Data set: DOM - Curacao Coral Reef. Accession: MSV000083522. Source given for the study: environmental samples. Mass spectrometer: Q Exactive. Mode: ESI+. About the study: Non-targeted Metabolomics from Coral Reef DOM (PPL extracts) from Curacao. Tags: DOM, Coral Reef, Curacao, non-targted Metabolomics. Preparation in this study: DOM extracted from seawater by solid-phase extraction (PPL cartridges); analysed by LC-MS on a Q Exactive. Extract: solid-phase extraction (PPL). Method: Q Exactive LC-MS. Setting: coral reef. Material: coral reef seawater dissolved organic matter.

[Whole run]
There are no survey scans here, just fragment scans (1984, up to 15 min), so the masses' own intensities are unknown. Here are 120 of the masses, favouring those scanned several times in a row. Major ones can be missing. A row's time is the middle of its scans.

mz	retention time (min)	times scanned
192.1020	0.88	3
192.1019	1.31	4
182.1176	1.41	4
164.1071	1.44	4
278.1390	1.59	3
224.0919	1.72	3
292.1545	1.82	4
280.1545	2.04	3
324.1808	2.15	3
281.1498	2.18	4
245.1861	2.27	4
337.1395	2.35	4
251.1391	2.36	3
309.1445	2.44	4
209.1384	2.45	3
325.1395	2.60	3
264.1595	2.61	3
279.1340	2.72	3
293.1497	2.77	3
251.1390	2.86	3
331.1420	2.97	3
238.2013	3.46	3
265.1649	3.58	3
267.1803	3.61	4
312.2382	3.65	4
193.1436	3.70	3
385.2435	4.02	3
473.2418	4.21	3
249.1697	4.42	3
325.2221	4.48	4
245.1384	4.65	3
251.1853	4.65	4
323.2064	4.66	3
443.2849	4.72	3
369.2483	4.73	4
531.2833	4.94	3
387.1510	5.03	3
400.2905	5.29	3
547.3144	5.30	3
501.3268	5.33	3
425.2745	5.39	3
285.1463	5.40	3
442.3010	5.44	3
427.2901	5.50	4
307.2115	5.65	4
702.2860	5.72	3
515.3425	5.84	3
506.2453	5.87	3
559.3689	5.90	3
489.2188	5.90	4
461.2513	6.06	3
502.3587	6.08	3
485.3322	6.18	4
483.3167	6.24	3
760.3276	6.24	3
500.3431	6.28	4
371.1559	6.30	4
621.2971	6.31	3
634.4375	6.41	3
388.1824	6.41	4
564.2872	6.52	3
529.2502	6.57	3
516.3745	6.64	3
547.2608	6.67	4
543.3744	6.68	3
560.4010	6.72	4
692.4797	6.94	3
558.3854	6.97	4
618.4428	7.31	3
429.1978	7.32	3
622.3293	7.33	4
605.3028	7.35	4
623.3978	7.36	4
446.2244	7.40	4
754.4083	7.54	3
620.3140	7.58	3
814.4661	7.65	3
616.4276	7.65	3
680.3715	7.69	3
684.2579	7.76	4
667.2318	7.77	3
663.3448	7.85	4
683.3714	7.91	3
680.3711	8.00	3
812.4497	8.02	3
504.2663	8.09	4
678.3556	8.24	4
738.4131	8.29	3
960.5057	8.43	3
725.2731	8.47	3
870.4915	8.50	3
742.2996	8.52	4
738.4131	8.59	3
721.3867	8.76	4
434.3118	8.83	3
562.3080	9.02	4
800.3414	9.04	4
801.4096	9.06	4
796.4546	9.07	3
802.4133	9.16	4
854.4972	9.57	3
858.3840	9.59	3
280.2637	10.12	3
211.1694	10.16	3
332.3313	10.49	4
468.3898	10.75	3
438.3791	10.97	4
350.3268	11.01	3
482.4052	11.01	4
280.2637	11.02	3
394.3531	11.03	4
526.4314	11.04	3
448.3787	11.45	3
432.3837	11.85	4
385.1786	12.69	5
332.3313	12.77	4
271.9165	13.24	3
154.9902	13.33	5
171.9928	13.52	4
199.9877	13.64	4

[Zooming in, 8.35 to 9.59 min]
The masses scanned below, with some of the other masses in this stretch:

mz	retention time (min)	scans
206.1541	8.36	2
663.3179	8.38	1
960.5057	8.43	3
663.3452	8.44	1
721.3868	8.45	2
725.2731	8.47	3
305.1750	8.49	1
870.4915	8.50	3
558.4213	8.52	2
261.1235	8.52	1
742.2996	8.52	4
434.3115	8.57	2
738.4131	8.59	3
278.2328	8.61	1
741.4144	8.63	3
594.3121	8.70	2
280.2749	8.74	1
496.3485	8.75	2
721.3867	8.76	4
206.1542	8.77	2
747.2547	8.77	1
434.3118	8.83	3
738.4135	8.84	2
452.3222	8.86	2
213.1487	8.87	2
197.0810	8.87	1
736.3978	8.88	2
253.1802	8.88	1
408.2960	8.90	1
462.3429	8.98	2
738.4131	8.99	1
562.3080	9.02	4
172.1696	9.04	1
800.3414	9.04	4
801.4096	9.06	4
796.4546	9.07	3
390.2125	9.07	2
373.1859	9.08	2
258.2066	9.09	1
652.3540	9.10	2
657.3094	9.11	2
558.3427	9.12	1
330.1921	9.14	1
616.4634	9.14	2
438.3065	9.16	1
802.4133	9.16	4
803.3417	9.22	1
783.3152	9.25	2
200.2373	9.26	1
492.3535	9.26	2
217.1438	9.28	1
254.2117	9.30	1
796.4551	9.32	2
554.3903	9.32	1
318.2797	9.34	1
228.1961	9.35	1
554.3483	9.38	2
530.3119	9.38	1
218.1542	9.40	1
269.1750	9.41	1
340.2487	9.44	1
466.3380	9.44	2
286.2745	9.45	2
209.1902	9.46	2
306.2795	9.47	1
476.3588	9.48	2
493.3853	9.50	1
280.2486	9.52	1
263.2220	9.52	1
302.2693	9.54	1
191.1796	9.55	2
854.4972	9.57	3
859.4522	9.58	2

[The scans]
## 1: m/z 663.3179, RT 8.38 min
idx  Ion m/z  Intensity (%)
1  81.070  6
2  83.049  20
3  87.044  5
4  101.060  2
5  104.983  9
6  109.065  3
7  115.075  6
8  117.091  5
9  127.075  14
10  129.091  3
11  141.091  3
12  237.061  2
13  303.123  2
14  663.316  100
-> Fragments with one fitting formula: 141.091 C8H13O2+, 129.091 C7H13O2+, 127.075 C7H11O2+, 117.091 C6H13O2+, 115.075 C6H11O2+, 109.065 C7H9O+, 101.060 C5H9O2+, 87.044 C4H7O2+, 83.049 C5H7O+, 81.070 C6H9+. Formula: undetermined. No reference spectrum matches.

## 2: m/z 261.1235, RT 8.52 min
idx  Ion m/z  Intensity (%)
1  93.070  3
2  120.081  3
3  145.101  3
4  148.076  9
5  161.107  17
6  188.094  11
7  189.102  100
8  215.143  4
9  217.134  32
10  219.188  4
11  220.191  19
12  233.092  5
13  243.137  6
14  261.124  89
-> C14H17N2O3+; most likely C14H16N2O3 as [M+H]+. No structure assigned. Estimated probability 0.89. Likely class: Azoles.
Peaks: 261.124 C14H17N2O3+ precursor; 233.092 C12H13N2O3+ (C2H4 lost); 217.134 C13H17N2O+ (CO2 lost); 189.102 C11H13N2O+ (C3H4O2 lost); 188.094 C11H12N2O+•; 161.107 C10H13N2+; 148.076 C9H10NO+

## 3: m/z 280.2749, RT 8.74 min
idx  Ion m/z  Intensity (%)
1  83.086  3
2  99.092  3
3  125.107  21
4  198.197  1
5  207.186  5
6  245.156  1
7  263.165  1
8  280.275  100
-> Ion formula probably C17H34N3+. Estimated probability 0.81.
Peaks: 280.275 C17H34N3+ precursor; 207.186 C13H23N2+ (C4H11N lost); 125.107 C7H13N2+; 99.092 C5H11N2+; 83.086 C6H11+

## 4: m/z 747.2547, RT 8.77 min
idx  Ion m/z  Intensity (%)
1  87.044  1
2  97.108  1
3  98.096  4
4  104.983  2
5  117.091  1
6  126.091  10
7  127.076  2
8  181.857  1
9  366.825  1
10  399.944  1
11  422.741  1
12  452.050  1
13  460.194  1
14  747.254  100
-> Fragments with one fitting formula: 127.076 C7H11O2+, 126.091 C7H12NO+, 117.091 C6H13O2+, 98.096 C6H12N+, 87.044 C4H7O2+. Formula: undetermined. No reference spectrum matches.

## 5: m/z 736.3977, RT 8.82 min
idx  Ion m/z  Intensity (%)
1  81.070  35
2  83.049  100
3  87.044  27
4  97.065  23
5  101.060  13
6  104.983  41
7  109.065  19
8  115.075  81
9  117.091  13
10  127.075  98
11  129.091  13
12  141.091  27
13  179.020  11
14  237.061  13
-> Ranked ion formulas (unconfirmed): C45H58N3O2S2+, score 0.60. The first would be C45H57N3O2S2 as [M+H]+. Under C45H58N3O2S2+: assigned ions: 179.020 C6H11O2S2+, 141.091 C8H13O2+, 129.091 C7H13O2+, 127.075 C7H11O2+, 117.091 C6H13O2+, 115.075 C6H11O2+, 109.065 C7H9O+, 104.983 C3H5S2+, 101.060 C5H9O2+, 97.065 C6H9O+, 87.044 C4H7O2+, 83.049 C5H7O+, 81.070 C6H9+. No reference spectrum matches.

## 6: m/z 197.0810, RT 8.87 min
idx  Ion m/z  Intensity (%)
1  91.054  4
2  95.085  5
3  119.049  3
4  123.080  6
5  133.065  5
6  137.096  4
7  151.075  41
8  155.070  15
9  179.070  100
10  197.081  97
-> [M+H]+, C10H12O4, COc1cc(O)c(C(C)=O)c(OC)c1, Xanthoxylin [level 2]. Class: Organooxygen compounds.
Peaks: 197.081 C10H13O4+ precursor; 179.070 C10H11O3+ (H2O lost); 155.070 C8H11O3+ (C2H2O lost); 151.075 C9H11O2+ (CH2O2 lost); 133.065 C9H9O+ (CH2O2 + H2O lost); 123.080 C8H11O+ (C2H2O3 lost); 119.049 C8H7O+ (C2H6O3 lost); 91.054 C7H7+

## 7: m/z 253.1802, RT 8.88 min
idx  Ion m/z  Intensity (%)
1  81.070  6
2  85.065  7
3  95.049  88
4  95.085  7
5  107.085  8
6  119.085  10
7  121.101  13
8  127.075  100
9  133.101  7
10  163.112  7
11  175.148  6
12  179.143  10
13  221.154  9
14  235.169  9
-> C15H25O3+; most likely C15H24O3 as [M+H]+. No structure assigned. Estimated probability 0.90.
Peaks: 235.169 C15H23O2+ (H2O lost); 221.154 C14H21O2+ (CH4O lost); 179.143 C12H19O+ (C3H6O2 lost); 175.148 C13H19+ (C2H6O3 lost); 163.112 C11H15O+ (C4H10O2 lost); 133.101 C10H13+; 127.075 C7H11O2+; 121.101 C9H13+; 119.085 C9H11+; 107.085 C8H11+; 95.085 C7H11+; 95.049 C6H7O+; 85.065 C5H9O+; 81.070 C6H9+

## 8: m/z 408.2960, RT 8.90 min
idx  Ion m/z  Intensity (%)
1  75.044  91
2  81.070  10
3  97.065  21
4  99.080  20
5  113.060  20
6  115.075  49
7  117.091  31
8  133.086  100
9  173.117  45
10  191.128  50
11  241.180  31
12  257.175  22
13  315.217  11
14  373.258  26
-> C20H42NO7+; most likely C20H38O7 as [M+NH4]+. No structure assigned. Estimated probability 0.82.
Peaks: 373.258 C20H37O6+ (H2O + NH3 lost); 315.217 C17H31O5+; 191.128 C9H19O4+; 173.117 C9H17O3+; 133.086 C6H13O3+; 117.091 C6H13O2+; 115.075 C6H11O2+; 113.060 C6H9O2+; 99.080 C6H11O+; 97.065 C6H9O+; 81.070 C6H9+; 75.044 C3H7O2+

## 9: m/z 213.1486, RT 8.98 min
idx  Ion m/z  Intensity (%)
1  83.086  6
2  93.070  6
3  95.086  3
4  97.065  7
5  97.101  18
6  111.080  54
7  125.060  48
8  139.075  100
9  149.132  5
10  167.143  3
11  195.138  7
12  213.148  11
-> Ion formula C12H21O3+; adduct and structure open. Estimated probability 1.00.
Peaks: 213.148 C12H21O3+ precursor; 195.138 C12H19O2+ (H2O lost); 149.132 C11H17+ (CH2O2 + H2O lost); 139.075 C8H11O2+ (C4H10O lost); 125.060 C7H9O2+ (C5H12O lost); 111.080 C7H11O+; 97.101 C7H13+; 97.065 C6H9O+; 93.070 C7H9+; 83.086 C6H11+

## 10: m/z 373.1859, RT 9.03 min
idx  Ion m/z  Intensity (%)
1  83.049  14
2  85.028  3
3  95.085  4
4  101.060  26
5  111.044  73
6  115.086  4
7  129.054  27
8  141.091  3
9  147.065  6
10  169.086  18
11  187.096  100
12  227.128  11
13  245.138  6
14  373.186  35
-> Ion formula C18H29O8+; adduct and structure open. Estimated probability 0.96.
Peaks: 373.186 C18H29O8+ precursor; 245.138 C12H21O5+; 227.128 C12H19O4+; 187.096 C9H15O4+; 169.086 C9H13O3+; 147.065 C6H11O4+; 129.054 C6H9O3+; 111.044 C6H7O2+; 101.060 C5H9O2+; 83.049 C5H7O+

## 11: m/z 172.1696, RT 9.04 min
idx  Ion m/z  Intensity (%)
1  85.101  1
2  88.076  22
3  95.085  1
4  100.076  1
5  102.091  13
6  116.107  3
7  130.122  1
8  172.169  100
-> C10H22NO+; most likely C10H21NO as [M+H]+. No structure assigned. Estimated probability 1.00.
Peaks: 172.169 C10H22NO+ precursor; 116.107 C6H14NO+ (C4H8 lost); 102.091 C5H12NO+ (C5H10 lost); 100.076 C5H10NO+ (C5H12 lost); 88.076 C4H10NO+ (C6H12 lost); 85.101 C6H13+ (C4H9NO lost)
Possible structures for C10H21NO [M+H]+ (probability): Decanamide, CCCCCCCCCC(N)=O: 20%; other: 80%

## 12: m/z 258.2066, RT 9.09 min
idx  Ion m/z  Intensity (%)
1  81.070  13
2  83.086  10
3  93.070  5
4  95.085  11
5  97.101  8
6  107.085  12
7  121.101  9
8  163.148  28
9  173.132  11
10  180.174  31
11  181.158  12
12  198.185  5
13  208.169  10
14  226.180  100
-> C14H28NO3+; most likely C14H27NO3 as [M+H]+. No structure assigned. Estimated probability 0.99. Likely class: Fatty Acyls.
Peaks: 226.180 C13H24NO2+ (CH4O lost); 208.169 C13H22NO+; 198.185 C12H24NO+ (C2H4O2 lost); 181.158 C12H21O+ (C2H7NO2 lost); 180.174 C12H22N+ (C2H6O3 lost); 173.132 C13H17+; 163.148 C12H19+; 121.101 C9H13+; 107.085 C8H11+; 97.101 C7H13+; 95.085 C7H11+; 93.070 C7H9+; 83.086 C6H11+; 81.070 C6H9+
Possible structures for C14H27NO3 [M+H]+ (probability): COC(=O)CCCCCCCCCCCC(N)=O (in silico): 9%; 14-amino-14-oxotetradecanoic acid, NC(=O)CCCCCCCCCCCCC(=O)O (in silico): 3%; other: 88%

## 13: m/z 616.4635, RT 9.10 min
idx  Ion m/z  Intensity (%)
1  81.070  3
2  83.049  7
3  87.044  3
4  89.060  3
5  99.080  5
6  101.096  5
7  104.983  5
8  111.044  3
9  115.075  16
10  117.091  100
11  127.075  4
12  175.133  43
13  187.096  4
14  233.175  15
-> [M+NH4]+ of C30H62O11: PPG (10), CC(O)COC(C)COC(C)COC(C)COC(C)COC(C)COC(C)COC(C)COC(C)COC(C)CO, or an isomer much like it. Estimated probability 0.93. Likely class: Organooxygen compounds.
Peaks: 233.175 C12H25O4+; 175.133 C9H19O3+; 117.091 C6H13O2+; 115.075 C6H11O2+; 104.983 C2HO5+; 101.096 C6H13O+; 99.080 C6H11O+; 83.049 C5H7O+
Possible structures for C30H62O11 [M+NH4]+ (probability): PPG (10), CC(O)COC(C)COC(C)COC(C)COC(C)COC(C)COC(C)COC(C)COC(C)COC(C)CO: 47%; CC(O)COC(C)COC(C)COC(C)COC(C)COCC(C)OCC(C)OCC(C)OCC(C)OCC(C)O: 10%; other: 43%

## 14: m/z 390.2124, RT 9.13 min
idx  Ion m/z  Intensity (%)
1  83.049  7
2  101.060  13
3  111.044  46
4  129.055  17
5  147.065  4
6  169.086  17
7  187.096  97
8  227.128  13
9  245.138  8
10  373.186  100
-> Ion formula C18H32NO8+; adduct and structure open. Estimated probability 1.00. Likely class: Carboxylic acids and derivatives.
Peaks: 373.186 C18H29O8+ (NH3 lost); 245.138 C12H21O5+; 227.128 C12H19O4+; 187.096 C9H15O4+; 169.086 C9H13O3+; 147.065 C6H11O4+; 129.055 C6H9O3+; 111.044 C6H7O2+; 101.060 C5H9O2+; 83.049 C5H7O+

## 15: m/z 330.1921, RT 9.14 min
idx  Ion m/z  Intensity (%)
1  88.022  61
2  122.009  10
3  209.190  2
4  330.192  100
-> Ranked ion formulas (unconfirmed): C17H32NOS2+, score 0.90. The first would be C17H31NOS2 as [M+H]+. Under C17H32NOS2+: fragment formulas: 122.009 C3H8NS2+, 88.022 C3H6NS+. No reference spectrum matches.

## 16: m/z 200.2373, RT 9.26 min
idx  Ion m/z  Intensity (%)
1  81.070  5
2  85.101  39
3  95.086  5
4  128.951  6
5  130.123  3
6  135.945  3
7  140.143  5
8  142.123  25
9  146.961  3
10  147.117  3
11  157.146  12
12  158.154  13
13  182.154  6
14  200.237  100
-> Ion formula probably C13H30N+.

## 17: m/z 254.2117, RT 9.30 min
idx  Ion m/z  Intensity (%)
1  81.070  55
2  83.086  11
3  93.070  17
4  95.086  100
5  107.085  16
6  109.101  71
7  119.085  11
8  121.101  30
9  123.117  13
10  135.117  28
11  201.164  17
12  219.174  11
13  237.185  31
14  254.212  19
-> Ion formula C15H28NO2+; adduct and structure open. Estimated probability 0.97.
Peaks: 254.212 C15H28NO2+ precursor; 237.185 C15H25O2+ (NH3 lost); 219.174 C15H23O+ (H2O + NH3 lost); 201.164 C15H21+ (2 H2O + NH3 lost); 135.117 C10H15+; 123.117 C9H15+; 121.101 C9H13+; 119.085 C9H11+; 109.101 C8H13+; 107.085 C8H11+; 95.086 C7H11+; 93.070 C7H9+; 83.086 C6H11+; 81.070 C6H9+

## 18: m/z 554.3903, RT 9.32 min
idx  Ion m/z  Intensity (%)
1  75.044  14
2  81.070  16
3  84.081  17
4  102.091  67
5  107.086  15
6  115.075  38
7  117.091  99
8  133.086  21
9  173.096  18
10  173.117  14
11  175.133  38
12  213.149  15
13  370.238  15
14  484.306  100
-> Ion formula C27H56NO10+; adduct and structure open. Estimated probability 0.91.
Peaks: 213.149 C12H21O3+; 175.133 C9H19O3+; 173.117 C9H17O3+; 173.096 C12H13O+; 133.086 C6H13O3+; 117.091 C6H13O2+; 115.075 C6H11O2+; 107.086 C8H11+; 81.070 C6H9+; 75.044 C3H7O2+

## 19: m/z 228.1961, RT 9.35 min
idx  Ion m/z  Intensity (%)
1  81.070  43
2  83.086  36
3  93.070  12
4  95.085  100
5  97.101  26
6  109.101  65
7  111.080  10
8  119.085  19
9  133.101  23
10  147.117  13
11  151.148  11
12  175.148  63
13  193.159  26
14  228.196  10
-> Ion formula C13H26NO2+; adduct and structure open. Estimated probability 1.00.
Peaks: 228.196 C13H26NO2+ precursor; 193.159 C13H21O+ (H2O + NH3 lost); 175.148 C13H19+ (2 H2O + NH3 lost); 151.148 C11H19+ (C2H7NO2 lost); 147.117 C11H15+; 133.101 C10H13+; 119.085 C9H11+; 111.080 C7H11O+; 109.101 C8H13+; 97.101 C7H13+; 95.085 C7H11+; 93.070 C7H9+; 83.086 C6H11+; 81.070 C6H9+

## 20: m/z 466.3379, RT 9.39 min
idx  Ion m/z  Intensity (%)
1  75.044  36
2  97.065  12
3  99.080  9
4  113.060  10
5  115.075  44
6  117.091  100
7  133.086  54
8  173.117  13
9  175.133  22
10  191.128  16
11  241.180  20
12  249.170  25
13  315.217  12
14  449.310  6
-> C23H48NO8+; most likely C23H44O8 as [M+NH4]+. No structure assigned. Estimated probability 0.80.
Peaks: 449.310 C23H45O8+ (NH3 lost); 249.170 C12H25O5+; 241.180 C14H25O3+; 191.128 C9H19O4+; 175.133 C9H19O3+; 173.117 C9H17O3+; 133.086 C6H13O3+; 117.091 C6H13O2+; 115.075 C6H11O2+; 113.060 C6H9O2+; 99.080 C6H11O+; 97.065 C6H9O+; 75.044 C3H7O2+

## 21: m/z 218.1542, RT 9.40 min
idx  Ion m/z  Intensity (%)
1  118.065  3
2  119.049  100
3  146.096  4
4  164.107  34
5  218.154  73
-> C14H20NO+; most likely C14H19NO as [M+H]+. No structure assigned. Estimated probability 0.98. Likely class: Benzene and substituted derivatives.
Peaks: 218.154 C14H20NO+ precursor; 164.107 C10H14NO+ (C4H6 lost); 119.049 C8H7O+ (C6H13N lost)

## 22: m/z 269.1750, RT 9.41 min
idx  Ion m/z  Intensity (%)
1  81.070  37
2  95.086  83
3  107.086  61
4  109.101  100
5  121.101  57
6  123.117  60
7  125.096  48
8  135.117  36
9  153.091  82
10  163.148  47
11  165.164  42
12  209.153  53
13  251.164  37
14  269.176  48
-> Ion formula C15H25O4+; adduct and structure open. Estimated probability 1.00.
Peaks: 269.176 C15H25O4+ precursor; 251.164 C15H23O3+ (H2O lost); 209.153 C13H21O2+ (C2H4O2 lost); 165.164 C12H21+; 163.148 C12H19+; 153.091 C9H13O2+; 135.117 C10H15+; 125.096 C8H13O+; 123.117 C9H15+; 121.101 C9H13+; 109.101 C8H13+; 107.086 C8H11+; 95.086 C7H11+; 81.070 C6H9+

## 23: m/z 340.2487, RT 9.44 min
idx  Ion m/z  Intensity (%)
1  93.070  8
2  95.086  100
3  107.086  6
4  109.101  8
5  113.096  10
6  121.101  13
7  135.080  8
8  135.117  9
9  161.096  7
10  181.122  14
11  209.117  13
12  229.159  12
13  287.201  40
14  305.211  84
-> Ion formula C19H34NO4+; adduct and structure open. Estimated probability 1.00.
Peaks: 305.211 C19H29O3+ (H2O + NH3 lost); 287.201 C19H27O2+ (2 H2O + NH3 lost); 229.159 C16H21O+; 209.117 C12H17O3+; 181.122 C11H17O2+; 161.096 C11H13O+; 135.117 C10H15+; 135.080 C9H11O+; 121.101 C9H13+; 113.096 C7H13O+; 109.101 C8H13+; 107.086 C8H11+; 95.086 C7H11+; 93.070 C7H9+

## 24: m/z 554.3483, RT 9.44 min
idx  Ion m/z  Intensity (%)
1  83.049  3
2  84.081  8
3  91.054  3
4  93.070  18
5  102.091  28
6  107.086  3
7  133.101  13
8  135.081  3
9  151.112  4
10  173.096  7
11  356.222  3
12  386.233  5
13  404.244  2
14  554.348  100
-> C33H48NO6+; most likely C33H47NO6 as [M+H]+. No structure assigned. Estimated probability 0.87.
Peaks: 554.348 C33H48NO6+ precursor; 404.244 C23H34NO5+; 386.233 C23H32NO4+; 356.222 C22H30NO3+; 173.096 C12H13O+; 151.112 C10H15O+; 135.081 C9H11O+; 133.101 C10H13+; 107.086 C8H11+; 102.091 C5H12NO+; 93.070 C7H9+; 91.054 C7H7+; 84.081 C5H10N+; 83.049 C5H7O+

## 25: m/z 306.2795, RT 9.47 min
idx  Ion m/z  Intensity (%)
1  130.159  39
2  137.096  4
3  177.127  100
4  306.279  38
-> C20H36NO+; most likely C20H35NO as [M+H]+. No structure assigned. Estimated probability 0.78. Likely class: Benzene and substituted derivatives.
Peaks: 306.279 C20H36NO+ precursor; 177.127 C12H17O+; 130.159 C8H20N+
Possible structures for C20H35NO [M+H]+ (probability): 2-tert-butyl-6-[(dibutylamino)methyl]-4-methylphenol, CCCCN(CCCC)Cc1cc(C)cc(C(C)(C)C)c1O: 34%; 2-tert-butyl-4-[(dibutylamino)methyl]-6-methylphenol, CCCCN(CCCC)Cc1cc(C)c(O)c(C(C)(C)C)c1: 4%; other: 62%

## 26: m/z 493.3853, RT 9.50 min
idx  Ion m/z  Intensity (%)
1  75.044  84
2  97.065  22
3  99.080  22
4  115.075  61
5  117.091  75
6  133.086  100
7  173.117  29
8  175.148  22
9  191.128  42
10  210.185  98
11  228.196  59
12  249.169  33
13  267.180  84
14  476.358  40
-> Ion formula probably C25H53N2O7+. Another ion of the same compound would help confirm this. Estimated probability 0.85.
Peaks: 476.358 C25H50NO7+ (NH3 lost); 267.180 C12H27O6+; 249.169 C12H25O5+; 228.196 C13H26NO2+; 210.185 C13H24NO+; 191.128 C9H19O4+; 175.148 C13H19+; 173.117 C9H17O3+; 117.091 C6H13O2+; 115.075 C6H11O2+; 99.080 C6H11O+; 97.065 C6H9O+; 75.044 C3H7O2+

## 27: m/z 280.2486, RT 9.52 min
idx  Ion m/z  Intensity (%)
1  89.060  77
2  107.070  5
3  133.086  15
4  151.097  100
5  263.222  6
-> C14H34NO4+; most likely C14H30O4 as [M+NH4]+. No structure assigned. Estimated probability 0.99. Likely class: Organooxygen compounds.
Peaks: 263.222 C14H31O4+ (NH3 lost); 151.097 C6H15O4+; 107.070 C4H11O3+
Possible structures for C14H30O4 [M+NH4]+ (probability): 2-[2-(2-octoxyethoxy)ethoxy]ethanol, CCCCCCCCOCCOCCOCCO: 43%; other: 57%

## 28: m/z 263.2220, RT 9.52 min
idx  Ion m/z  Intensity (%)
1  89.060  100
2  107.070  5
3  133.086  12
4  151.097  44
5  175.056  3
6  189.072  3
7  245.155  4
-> Comes out with scan 27, and together they fit one molecule, C14H30O4, as [M+NH4]+ there and [M+H]+ here. [M+H]+ of C14H30O4; a weak lead is 2-[2-(2-octoxyethoxy)ethoxy]ethanol, CCCCCCCCOCCOCCOCCO or something close to it. Estimated probability 0.50. Likely class: Organooxygen compounds.
Peaks: 151.097 C6H15O4+; 107.070 C4H11O3+
Possible structures for C14H30O4 [M+H]+ (probability): 2-[2-(2-octoxyethoxy)ethoxy]ethanol, CCCCCCCCOCCOCCOCCO: 14%; other: 86%

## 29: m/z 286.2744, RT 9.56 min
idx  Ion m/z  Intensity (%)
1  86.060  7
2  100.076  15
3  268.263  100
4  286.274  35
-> C17H36NO2+; most likely C17H35NO2 as [M+H]+. No structure assigned. Estimated probability 0.89.
Peaks: 286.274 C17H36NO2+ precursor; 268.263 C17H34NO+ (H2O lost); 100.076 C5H10NO+; 86.060 C4H8NO+

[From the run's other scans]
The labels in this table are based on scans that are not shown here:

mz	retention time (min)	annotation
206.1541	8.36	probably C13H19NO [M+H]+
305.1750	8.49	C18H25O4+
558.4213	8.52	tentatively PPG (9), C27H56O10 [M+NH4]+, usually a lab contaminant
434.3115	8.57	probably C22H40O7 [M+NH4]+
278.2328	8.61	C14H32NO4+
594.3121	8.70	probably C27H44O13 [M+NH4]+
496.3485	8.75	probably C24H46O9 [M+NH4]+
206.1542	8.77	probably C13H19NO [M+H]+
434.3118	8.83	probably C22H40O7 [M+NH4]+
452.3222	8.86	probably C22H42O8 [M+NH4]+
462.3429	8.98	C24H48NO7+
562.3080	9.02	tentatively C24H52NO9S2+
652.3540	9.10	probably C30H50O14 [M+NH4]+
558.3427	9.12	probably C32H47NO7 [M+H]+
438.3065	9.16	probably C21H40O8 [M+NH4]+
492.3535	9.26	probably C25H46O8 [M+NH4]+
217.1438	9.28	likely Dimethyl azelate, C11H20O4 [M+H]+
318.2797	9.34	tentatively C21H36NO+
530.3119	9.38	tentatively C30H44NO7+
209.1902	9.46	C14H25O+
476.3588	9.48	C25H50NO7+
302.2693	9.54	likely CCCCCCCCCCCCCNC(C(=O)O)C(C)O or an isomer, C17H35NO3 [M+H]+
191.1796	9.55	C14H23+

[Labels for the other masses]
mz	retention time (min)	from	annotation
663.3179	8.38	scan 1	unlabelled
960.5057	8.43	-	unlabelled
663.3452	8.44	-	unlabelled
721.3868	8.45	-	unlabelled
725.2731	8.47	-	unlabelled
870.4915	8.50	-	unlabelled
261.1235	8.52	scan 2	probably C14H16N2O3 [M+H]+
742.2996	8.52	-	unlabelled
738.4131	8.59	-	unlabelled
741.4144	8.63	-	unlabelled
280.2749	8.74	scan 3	tentatively C17H34N3+
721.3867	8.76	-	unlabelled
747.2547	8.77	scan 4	unlabelled
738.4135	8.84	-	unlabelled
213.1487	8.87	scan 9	C12H21O3+
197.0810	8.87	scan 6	putatively Xanthoxylin, C10H12O4 [M+H]+
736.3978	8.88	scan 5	unlabelled
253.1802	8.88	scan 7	probably C15H24O3 [M+H]+
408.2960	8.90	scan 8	probably C20H38O7 [M+NH4]+
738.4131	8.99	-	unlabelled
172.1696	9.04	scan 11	probably C10H21NO [M+H]+
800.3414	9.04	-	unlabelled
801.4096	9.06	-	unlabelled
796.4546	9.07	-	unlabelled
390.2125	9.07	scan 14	C18H32NO8+
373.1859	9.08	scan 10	C18H29O8+
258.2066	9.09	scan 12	probably C14H27NO3 [M+H]+
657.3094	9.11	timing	probably [M+Na]+ of the molecule that gives 652.3540 (C30H50O14)
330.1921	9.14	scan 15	unlabelled
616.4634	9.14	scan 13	PPG (10) or an isomer, C30H62O11 [M+NH4]+, usually a lab contaminant
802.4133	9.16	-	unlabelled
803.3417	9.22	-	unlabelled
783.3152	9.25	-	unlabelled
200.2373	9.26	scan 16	tentatively C13H30N+
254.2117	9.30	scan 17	C15H28NO2+
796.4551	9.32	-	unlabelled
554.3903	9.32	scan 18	C27H56NO10+
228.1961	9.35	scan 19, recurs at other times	C13H26NO2+ (perhaps background, or a peak's tail)
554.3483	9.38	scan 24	probably C33H47NO6 [M+H]+
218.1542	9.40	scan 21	probably C14H19NO [M+H]+
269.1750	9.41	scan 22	C15H25O4+
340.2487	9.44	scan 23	C19H34NO4+
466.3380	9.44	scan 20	probably C23H44O8 [M+NH4]+
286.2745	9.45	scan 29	probably C17H35NO2 [M+H]+
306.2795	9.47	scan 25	probably C20H35NO [M+H]+
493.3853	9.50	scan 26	tentatively C25H53N2O7+
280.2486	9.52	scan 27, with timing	probably [M+NH4]+ of the molecule that gives 263.2220 (tentatively 2-[2-(2-octoxyethoxy)ethoxy]ethanol or an isomer), usually a lab contaminant
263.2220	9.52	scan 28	tentatively 2-[2-(2-octoxyethoxy)ethoxy]ethanol or an isomer, C14H30O4 [M+H]+, usually a lab contaminant
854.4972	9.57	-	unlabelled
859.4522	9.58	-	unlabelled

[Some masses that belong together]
- At 9.10 min, 2 masses probably come from one molecule, C30H50O14: 652.3540 [M+NH4]+ and 657.3094 [M+Na]+.
- At 9.52 min, 2 masses probably come from one molecule, tentatively 2-[2-(2-octoxyethoxy)ethoxy]ethanol or an isomer (C14H30O4), usually a lab contaminant: 263.2220 [M+H]+ and 280.2486 [M+NH4]+.